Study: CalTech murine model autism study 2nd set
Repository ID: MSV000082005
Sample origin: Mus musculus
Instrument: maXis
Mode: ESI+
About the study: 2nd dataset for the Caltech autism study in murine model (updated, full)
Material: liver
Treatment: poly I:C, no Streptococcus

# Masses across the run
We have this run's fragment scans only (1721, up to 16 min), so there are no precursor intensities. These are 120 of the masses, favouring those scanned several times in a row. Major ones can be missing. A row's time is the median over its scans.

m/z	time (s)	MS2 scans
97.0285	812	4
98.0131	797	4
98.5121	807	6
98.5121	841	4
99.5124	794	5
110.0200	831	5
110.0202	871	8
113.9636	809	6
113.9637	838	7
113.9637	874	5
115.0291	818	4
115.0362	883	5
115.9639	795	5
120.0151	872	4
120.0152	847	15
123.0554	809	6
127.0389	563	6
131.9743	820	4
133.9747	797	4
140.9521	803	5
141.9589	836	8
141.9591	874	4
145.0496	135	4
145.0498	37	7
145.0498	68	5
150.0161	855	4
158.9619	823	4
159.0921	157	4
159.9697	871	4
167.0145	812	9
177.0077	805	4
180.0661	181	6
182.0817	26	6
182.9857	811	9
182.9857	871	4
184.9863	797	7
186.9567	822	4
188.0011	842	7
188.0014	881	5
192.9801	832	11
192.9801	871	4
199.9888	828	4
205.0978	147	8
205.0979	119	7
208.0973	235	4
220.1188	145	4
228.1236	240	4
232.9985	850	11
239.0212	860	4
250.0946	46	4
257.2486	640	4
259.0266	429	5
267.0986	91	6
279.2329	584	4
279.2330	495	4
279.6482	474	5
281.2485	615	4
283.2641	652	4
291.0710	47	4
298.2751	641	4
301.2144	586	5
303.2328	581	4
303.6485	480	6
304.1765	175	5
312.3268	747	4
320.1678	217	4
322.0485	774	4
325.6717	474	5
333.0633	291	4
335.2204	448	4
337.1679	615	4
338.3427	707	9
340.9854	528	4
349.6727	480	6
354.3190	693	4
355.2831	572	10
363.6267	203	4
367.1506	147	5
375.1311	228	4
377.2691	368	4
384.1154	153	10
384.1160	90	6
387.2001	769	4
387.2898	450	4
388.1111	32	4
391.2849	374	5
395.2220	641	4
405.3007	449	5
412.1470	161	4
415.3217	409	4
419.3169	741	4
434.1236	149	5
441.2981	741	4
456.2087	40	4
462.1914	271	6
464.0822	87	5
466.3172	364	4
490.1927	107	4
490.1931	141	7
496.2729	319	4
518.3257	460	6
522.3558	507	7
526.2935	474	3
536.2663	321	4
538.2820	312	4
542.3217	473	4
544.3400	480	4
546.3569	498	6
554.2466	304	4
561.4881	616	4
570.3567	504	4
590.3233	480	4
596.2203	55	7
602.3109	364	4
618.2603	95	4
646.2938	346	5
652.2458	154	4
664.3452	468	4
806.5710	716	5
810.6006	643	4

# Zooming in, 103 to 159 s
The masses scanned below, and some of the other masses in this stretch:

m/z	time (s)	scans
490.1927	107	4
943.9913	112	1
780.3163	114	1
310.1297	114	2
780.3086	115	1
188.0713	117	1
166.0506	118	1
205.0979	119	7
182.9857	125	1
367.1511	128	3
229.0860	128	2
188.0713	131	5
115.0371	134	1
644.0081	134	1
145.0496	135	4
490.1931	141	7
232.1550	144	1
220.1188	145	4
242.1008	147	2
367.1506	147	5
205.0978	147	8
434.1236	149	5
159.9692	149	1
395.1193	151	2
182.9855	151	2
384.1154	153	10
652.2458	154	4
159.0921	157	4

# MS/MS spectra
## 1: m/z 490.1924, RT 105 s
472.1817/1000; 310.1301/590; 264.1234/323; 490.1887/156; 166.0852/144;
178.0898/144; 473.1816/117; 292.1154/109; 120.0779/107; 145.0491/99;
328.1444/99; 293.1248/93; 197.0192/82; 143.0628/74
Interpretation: Best ion formula, uncertain: C21H32NO12+. This scan alone may not settle the call. Estimated probability 0.81.
Peak assignments: 145.0491 C6H9O4+; 264.1234 C14H18NO4+; 293.1248 C12H21O8+; 310.1301 C15H20NO6+; 472.1817 C21H30NO11+ (loss of H2O); 490.1887 C21H32NO12+ (precursor)

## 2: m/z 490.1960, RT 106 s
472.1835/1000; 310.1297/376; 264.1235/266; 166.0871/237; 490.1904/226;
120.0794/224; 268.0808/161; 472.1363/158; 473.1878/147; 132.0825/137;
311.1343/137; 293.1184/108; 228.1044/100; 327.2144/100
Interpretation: Best ion formula, uncertain: C21H32NO12+. This scan alone may not settle the call. Estimated probability 0.80.
Peak assignments: 166.0871 C9H12NO2+; 264.1235 C14H18NO4+; 268.0808 C12H14NO6+; 293.1184 C19H17O3+; 310.1297 C15H20NO6+; 472.1835 C21H30NO11+ (loss of H2O); 490.1904 C21H32NO12+ (precursor)

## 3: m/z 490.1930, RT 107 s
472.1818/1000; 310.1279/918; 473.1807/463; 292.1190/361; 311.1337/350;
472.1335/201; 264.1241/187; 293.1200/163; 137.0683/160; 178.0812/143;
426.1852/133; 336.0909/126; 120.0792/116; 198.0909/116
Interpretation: Best ion formula, uncertain: C21H32NO12+. Estimated probability 0.83.
Peak assignments: 198.0909 C13H12NO+; 264.1241 C14H18NO4+; 292.1190 C15H18NO5+; 310.1279 C15H20NO6+; 336.0909 C12H18NO10+; 472.1818 C21H30NO11+ (loss of H2O)

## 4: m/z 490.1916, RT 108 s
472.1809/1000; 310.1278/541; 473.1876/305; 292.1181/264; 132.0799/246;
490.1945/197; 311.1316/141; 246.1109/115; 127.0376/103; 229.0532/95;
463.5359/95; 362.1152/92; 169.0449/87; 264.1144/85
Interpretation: Best ion formula, uncertain: C21H32NO12+. This scan alone may not settle the call. Estimated probability 0.81.
Peak assignments: 132.0799 C9H10N+; 292.1181 C15H18NO5+; 310.1278 C15H20NO6+; 472.1809 C21H30NO11+ (loss of H2O); 473.1876 C21H31NO11+•; 490.1945 C21H32NO12+ (precursor)

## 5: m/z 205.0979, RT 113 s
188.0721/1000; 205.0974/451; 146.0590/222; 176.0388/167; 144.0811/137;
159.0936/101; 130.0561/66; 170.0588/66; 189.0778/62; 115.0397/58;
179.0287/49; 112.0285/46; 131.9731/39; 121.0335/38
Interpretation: Ion C11H13N2O2+, likely [M+H]+ of C11H12N2O2; structure open. Estimated probability 0.88.
Ranked candidates for C11H12N2O2 [M+H]+: 2-(1H-indol-3-ylmethylamino)acetic acid, O=C(O)CNCc1c[nH]c2ccccc12 0.08; Tryptophan, NC(Cc1c[nH]c2ccccc12)C(=O)O 0.05; not listed 0.87
Peak assignments: 144.0811 C10H10N+ (loss of CH3NO2); 146.0590 C9H8NO+ (loss of C2H5NO); 188.0721 C11H10NO2+ (loss of NH3); 205.0974 C11H13N2O2+ (precursor)

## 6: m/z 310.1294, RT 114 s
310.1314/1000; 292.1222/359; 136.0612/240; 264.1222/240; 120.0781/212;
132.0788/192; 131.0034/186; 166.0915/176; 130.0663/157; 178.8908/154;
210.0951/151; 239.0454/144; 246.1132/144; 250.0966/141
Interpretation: Best ion formula, uncertain: C15H20NO6+.

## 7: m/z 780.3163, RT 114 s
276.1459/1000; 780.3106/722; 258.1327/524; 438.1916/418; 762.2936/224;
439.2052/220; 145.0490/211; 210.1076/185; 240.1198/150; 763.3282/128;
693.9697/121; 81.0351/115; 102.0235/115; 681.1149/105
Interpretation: Best ion formula, uncertain: C30H54NO22+. This scan alone may not settle the call. Estimated probability 0.64.
Peak assignments: 145.0490 C6H9O4+; 258.1327 C12H20NO5+; 276.1459 C12H22NO6+; 780.3106 C30H54NO22+ (precursor)

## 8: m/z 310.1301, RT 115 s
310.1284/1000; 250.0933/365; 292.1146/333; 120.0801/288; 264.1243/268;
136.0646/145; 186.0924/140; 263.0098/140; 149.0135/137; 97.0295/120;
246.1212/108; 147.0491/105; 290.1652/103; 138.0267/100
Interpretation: Mass differences fit CH2O2 to 264.1243. By mass alone: 97.0295 C5H5O2+. No formula scored well. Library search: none.

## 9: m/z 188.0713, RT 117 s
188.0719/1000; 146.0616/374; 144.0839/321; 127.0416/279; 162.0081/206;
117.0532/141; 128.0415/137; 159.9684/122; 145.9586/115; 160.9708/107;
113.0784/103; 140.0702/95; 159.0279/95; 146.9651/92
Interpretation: Elutes with scan 5, and together they fit one molecule, C11H12N2O2, as [M+H]+ there and [M+H-NH3]+ here. That would make the ion C11H10NO2+.

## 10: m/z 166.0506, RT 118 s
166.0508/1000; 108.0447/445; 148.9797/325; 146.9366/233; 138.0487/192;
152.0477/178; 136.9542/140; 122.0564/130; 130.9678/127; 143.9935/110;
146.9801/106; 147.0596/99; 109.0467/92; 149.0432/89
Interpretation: Best ion formula, uncertain: C8H8NO3+.

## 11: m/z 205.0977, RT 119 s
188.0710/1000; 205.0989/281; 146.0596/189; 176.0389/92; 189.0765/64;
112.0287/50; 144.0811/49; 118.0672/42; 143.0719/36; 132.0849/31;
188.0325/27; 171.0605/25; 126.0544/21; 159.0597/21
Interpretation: [M+H]+ of C11H12N2O2, probably Tryptophan, NC(Cc1c[nH]c2ccccc12)C(=O)O. Estimated probability 0.72. Likely class: Indoles and derivatives. This scan alone may not settle the call.
Ranked candidates for C11H12N2O2 [M+H]+: Tryptophan, NC(Cc1c[nH]c2ccccc12)C(=O)O 0.72; not listed 0.28
Peak assignments: 144.0811 C10H10N+ (loss of CH3NO2); 146.0596 C9H8NO+ (loss of C2H5NO); 188.0710 C11H10NO2+ (loss of NH3); 205.0989 C11H13N2O2+ (precursor)

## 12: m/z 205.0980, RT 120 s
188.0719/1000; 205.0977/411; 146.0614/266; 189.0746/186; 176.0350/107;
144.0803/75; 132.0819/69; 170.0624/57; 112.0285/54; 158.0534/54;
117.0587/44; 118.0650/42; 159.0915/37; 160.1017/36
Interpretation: [M+H]+ of C11H12N2O2; best candidate, uncertain: Tryptophan, NC(Cc1c[nH]c2ccccc12)C(=O)O. This scan alone may not settle the call. Estimated probability 0.70.
Ranked candidates for C11H12N2O2 [M+H]+: Tryptophan, NC(Cc1c[nH]c2ccccc12)C(=O)O 0.70; not listed 0.30
Peak assignments: 118.0650 C8H8N+ (loss of C3H5NO2); 132.0819 C9H10N+ (loss of C2H3NO2); 144.0803 C10H10N+ (loss of CH3NO2); 146.0614 C9H8NO+ (loss of C2H5NO); 188.0719 C11H10NO2+ (loss of NH3); 205.0977 C11H13N2O2+ (precursor)

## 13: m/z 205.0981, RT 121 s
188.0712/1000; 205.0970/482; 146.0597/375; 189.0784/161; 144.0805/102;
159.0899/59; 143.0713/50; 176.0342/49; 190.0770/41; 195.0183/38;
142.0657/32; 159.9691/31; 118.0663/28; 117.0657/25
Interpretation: [M+H]+ of C11H12N2O2, probably Tryptophan, NC(Cc1c[nH]c2ccccc12)C(=O)O. Estimated probability 0.81. Likely class: Indoles and derivatives.
Ranked candidates for C11H12N2O2 [M+H]+: Tryptophan, NC(Cc1c[nH]c2ccccc12)C(=O)O 0.81; not listed 0.19
Peak assignments: 144.0805 C10H10N+ (loss of CH3NO2); 146.0597 C9H8NO+ (loss of C2H5NO); 188.0712 C11H10NO2+ (loss of NH3); 189.0784 C11H11NO2+•; 205.0970 C11H13N2O2+ (precursor)

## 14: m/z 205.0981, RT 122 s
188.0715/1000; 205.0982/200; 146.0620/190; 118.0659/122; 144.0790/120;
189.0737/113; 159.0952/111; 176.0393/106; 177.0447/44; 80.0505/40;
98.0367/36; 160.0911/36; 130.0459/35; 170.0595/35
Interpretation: [M+H]+ of C11H12N2O2, probably Tryptophan, NC(Cc1c[nH]c2ccccc12)C(=O)O. Estimated probability 0.72. Likely class: Indoles and derivatives. This scan alone may not settle the call.
Ranked candidates for C11H12N2O2 [M+H]+: Tryptophan, NC(Cc1c[nH]c2ccccc12)C(=O)O 0.72; not listed 0.28
Peak assignments: 118.0659 C8H8N+ (*c1c[nH]c2ccccc12); 188.0715 C11H10NO2+ (loss of NH3); 205.0982 C11H13N2O2+ (precursor)

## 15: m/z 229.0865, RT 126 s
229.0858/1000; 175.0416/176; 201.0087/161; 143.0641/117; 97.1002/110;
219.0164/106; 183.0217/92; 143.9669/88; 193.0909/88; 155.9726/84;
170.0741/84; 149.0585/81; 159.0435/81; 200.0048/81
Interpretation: Best ion formula, uncertain: C14H13O3+. This scan alone may not settle the call.

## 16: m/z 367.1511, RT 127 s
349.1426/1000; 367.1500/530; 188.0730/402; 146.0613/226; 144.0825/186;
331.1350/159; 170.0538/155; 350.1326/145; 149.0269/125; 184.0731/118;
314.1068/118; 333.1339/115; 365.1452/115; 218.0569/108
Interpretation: Ion formula C17H23N2O7+; adduct and structure open. This scan alone may not settle the call. Estimated probability 0.94.
Peak assignments: 146.0613 C9H8NO+; 218.0569 C12H10O4+•; 349.1426 C17H21N2O6+ (loss of H2O)

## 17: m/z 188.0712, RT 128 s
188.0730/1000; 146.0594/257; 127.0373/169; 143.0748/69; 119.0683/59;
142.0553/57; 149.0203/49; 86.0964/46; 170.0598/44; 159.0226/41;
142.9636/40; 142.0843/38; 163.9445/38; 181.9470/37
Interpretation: Mass differences fit H2O to 170.0598. No formula scored well. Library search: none.

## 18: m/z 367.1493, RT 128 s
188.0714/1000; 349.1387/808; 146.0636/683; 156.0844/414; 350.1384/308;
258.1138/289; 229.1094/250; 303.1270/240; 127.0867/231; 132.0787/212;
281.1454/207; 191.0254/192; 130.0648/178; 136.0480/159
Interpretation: Ion formula C17H23N2O7+; adduct and structure open. This scan alone may not settle the call.

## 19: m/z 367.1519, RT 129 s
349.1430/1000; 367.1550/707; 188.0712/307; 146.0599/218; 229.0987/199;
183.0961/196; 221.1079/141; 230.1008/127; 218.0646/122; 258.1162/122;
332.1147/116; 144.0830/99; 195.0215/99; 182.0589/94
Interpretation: Mass differences fit H2O to 349.1430, H2O + NH3 to 332.1147. No formula scored well. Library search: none.

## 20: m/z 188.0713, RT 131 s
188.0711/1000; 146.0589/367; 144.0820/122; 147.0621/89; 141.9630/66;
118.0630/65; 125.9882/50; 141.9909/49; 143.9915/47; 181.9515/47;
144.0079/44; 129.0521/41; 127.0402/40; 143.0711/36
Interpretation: Ion formula C11H10NO2+; adduct and structure open.

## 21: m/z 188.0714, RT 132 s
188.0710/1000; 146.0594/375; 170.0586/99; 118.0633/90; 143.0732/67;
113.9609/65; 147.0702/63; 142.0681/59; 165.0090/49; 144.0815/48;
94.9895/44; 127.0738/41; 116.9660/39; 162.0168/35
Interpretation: Ion formula C11H10NO2+; adduct and structure open.

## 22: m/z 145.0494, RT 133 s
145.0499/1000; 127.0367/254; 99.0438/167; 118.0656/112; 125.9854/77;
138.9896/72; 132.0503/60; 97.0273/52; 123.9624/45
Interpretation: Ion formula C6H9O4+; adduct and structure open.

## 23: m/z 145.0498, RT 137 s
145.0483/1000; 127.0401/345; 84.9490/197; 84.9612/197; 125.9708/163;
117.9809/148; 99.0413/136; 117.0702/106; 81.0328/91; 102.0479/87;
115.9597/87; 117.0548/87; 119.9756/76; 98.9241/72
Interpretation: Ion formula C6H9O4+; adduct and structure open.

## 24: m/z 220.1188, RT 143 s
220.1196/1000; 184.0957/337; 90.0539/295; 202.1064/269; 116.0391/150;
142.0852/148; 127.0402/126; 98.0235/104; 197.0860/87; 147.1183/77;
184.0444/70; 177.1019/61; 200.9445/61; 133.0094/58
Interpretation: Ion C9H18NO5+, likely [M+H]+ of C9H17NO5; structure open. This scan alone may not settle the call. Estimated probability 0.85.
Ranked candidates for C9H17NO5 [M+H]+: pantothenic acid, CC(C)(CO)C(O)C(=O)NCCC(=O)O 0.35; not listed 0.65
Peak assignments: 90.0539 C3H8NO2+; 98.0235 C4H4NO2+; 127.0402 C6H7O3+; 184.0957 C9H14NO3+ (loss of 2 H2O); 202.1064 C9H16NO4+ (loss of H2O); 220.1196 C9H18NO5+ (precursor)

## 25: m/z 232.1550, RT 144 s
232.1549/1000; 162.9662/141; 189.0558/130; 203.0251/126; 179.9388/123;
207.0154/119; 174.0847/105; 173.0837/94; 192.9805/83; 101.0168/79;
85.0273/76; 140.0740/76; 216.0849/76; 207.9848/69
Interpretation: Best ion formula, uncertain: C11H22NO4+. Another ion of the same compound would help confirm this.

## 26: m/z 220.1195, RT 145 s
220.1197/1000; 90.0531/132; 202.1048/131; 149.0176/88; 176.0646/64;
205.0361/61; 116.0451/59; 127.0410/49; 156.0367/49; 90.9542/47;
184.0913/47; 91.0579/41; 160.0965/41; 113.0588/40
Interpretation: Best ion formula, uncertain: C9H18NO5+.

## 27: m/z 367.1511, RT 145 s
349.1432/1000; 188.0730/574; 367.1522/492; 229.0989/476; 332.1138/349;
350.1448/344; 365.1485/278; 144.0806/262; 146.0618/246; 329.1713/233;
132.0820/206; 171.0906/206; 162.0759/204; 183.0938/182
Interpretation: Ion formula C17H23N2O7+; adduct and structure open. This scan alone may not settle the call.

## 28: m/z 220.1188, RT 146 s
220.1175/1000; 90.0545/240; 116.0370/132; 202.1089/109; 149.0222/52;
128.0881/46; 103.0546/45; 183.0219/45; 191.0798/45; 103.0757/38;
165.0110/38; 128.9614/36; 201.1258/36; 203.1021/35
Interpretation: [M+H]+ of C9H17NO5; best candidate, uncertain: pantothenic acid, CC(C)(CO)C(O)C(=O)NCCC(=O)O.

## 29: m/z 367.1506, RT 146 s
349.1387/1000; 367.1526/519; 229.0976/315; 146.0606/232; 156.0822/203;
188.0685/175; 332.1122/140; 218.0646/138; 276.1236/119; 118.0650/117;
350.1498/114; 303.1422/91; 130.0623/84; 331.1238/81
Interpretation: [M+H]+ of C17H22N2O7; probably 1-beta-D-Glucopyranosyl-L-tryptophan, NC(Cc1cn(C2OC(CO)C(O)C(O)C2O)c2ccccc12)C(=O)O or a near isomer. This scan alone may not settle the call. Estimated probability 0.71.
Ranked candidates for C17H22N2O7 [M+H]+: 1-beta-D-Glucopyranosyl-L-tryptophan, NC(Cc1cn(C2OC(CO)C(O)C(O)C2O)c2ccccc12)C(=O)O 0.10; Tryptophan 2-C-mannoside, NC(Cc1c(C2OC(CO)C(O)C(O)C2O)[nH]c2ccccc12)C(=O)O 0.09; not listed 0.81
Peak assignments: 118.0650 C8H8N+; 146.0606 C9H8NO+; 156.0822 C11H10N+; 218.0646 C8H12NO6+; 229.0976 C13H13N2O2+; 276.1236 C15H18NO4+ (loss of C2H5NO3); 332.1122 C17H18NO6+ (loss of H2O + NH3); 349.1387 C17H21N2O6+ (loss of H2O); 350.1498 C17H22N2O6+•; 367.1526 C17H23N2O7+ (precursor)

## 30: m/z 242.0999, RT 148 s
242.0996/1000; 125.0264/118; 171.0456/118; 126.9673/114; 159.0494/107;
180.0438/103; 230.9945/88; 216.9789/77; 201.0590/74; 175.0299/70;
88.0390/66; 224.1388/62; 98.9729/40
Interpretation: Comes out with scan 28, and together they fit one molecule, C9H17NO5, as [M+H]+ there and [M+Na]+ here. That would make the ion C9H17NNaO5+.

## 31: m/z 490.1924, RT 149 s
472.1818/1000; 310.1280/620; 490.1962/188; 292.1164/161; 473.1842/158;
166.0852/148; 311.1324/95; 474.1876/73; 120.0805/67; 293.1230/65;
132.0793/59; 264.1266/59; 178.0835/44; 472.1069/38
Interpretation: Ion C21H32NO12+, likely [M+H]+ of C21H31NO12; structure open. Estimated probability 0.98.
Peak assignments: 120.0805 C8H10N+; 293.1230 C12H21O8+; 310.1280 C15H20NO6+; 472.1818 C21H30NO11+ (loss of H2O); 490.1962 C21H32NO12+ (precursor)

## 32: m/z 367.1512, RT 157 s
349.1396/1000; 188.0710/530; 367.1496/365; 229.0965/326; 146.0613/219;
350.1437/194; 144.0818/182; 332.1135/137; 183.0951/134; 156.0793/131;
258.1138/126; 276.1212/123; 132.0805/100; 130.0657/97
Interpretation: [M+H]+ of C17H22N2O7; probably 1-beta-D-Glucopyranosyl-L-tryptophan, NC(Cc1cn(C2OC(CO)C(O)C(O)C2O)c2ccccc12)C(=O)O or a near isomer. Estimated probability 0.83.
Peak assignments: 130.0657 C9H8N+; 132.0805 C9H10N+; 144.0818 C10H10N+; 146.0613 C9H8NO+; 188.0710 C11H10NO2+; 229.0965 C13H13N2O2+; 258.1138 C15H16NO3+; 332.1135 C17H18NO6+ (loss of H2O + NH3); 349.1396 C17H21N2O6+ (loss of H2O); 367.1496 C17H23N2O7+ (precursor)

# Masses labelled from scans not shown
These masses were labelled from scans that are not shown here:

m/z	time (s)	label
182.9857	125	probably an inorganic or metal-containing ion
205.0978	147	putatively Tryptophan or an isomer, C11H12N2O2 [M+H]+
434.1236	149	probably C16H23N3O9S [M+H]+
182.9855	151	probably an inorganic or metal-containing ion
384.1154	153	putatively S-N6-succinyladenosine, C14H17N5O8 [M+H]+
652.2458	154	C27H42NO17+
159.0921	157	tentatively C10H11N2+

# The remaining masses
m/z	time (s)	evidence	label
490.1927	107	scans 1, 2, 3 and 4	tentatively C21H32NO12+
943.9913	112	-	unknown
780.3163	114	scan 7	tentatively C30H54NO22+
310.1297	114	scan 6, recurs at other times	tentatively C15H20NO6+ (perhaps background, or a peak's tail)
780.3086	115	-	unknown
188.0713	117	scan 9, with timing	probably [M+H-NH3]+ of the molecule that gives 205.0979 (likely Tryptophan)
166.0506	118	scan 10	tentatively C8H8NO3+
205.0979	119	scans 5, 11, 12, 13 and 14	likely Tryptophan, C11H12N2O2 [M+H]+
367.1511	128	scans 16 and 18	probably C17H23N2O7+
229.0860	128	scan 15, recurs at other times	tentatively C14H13O3+ (perhaps background, or a peak's tail)
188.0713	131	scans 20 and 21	probably C11H10NO2+
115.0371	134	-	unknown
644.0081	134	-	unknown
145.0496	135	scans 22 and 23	probably C6H9O4+
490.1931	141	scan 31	probably C21H31NO12 [M+H]+
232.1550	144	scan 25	tentatively C11H22NO4+
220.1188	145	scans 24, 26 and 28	tentatively pantothenic acid, C9H17NO5 [M+H]+
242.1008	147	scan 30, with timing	probably [M+Na]+ of the molecule that gives 220.1188 (tentatively pantothenic acid)
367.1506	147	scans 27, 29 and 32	likely 1-beta-D-Glucopyranosyl-L-tryptophan or an isomer, C17H22N2O7 [M+H]+
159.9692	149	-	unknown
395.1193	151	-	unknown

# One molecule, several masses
- At 119 s, 2 masses probably come from one molecule, likely Tryptophan (C11H12N2O2): 205.0979 [M+H]+ and 188.0713 [M+H-NH3]+.
- At 145 s, 2 masses probably come from one molecule, tentatively pantothenic acid (C9H17NO5): 220.1188 [M+H]+ and 242.1008 [M+Na]+.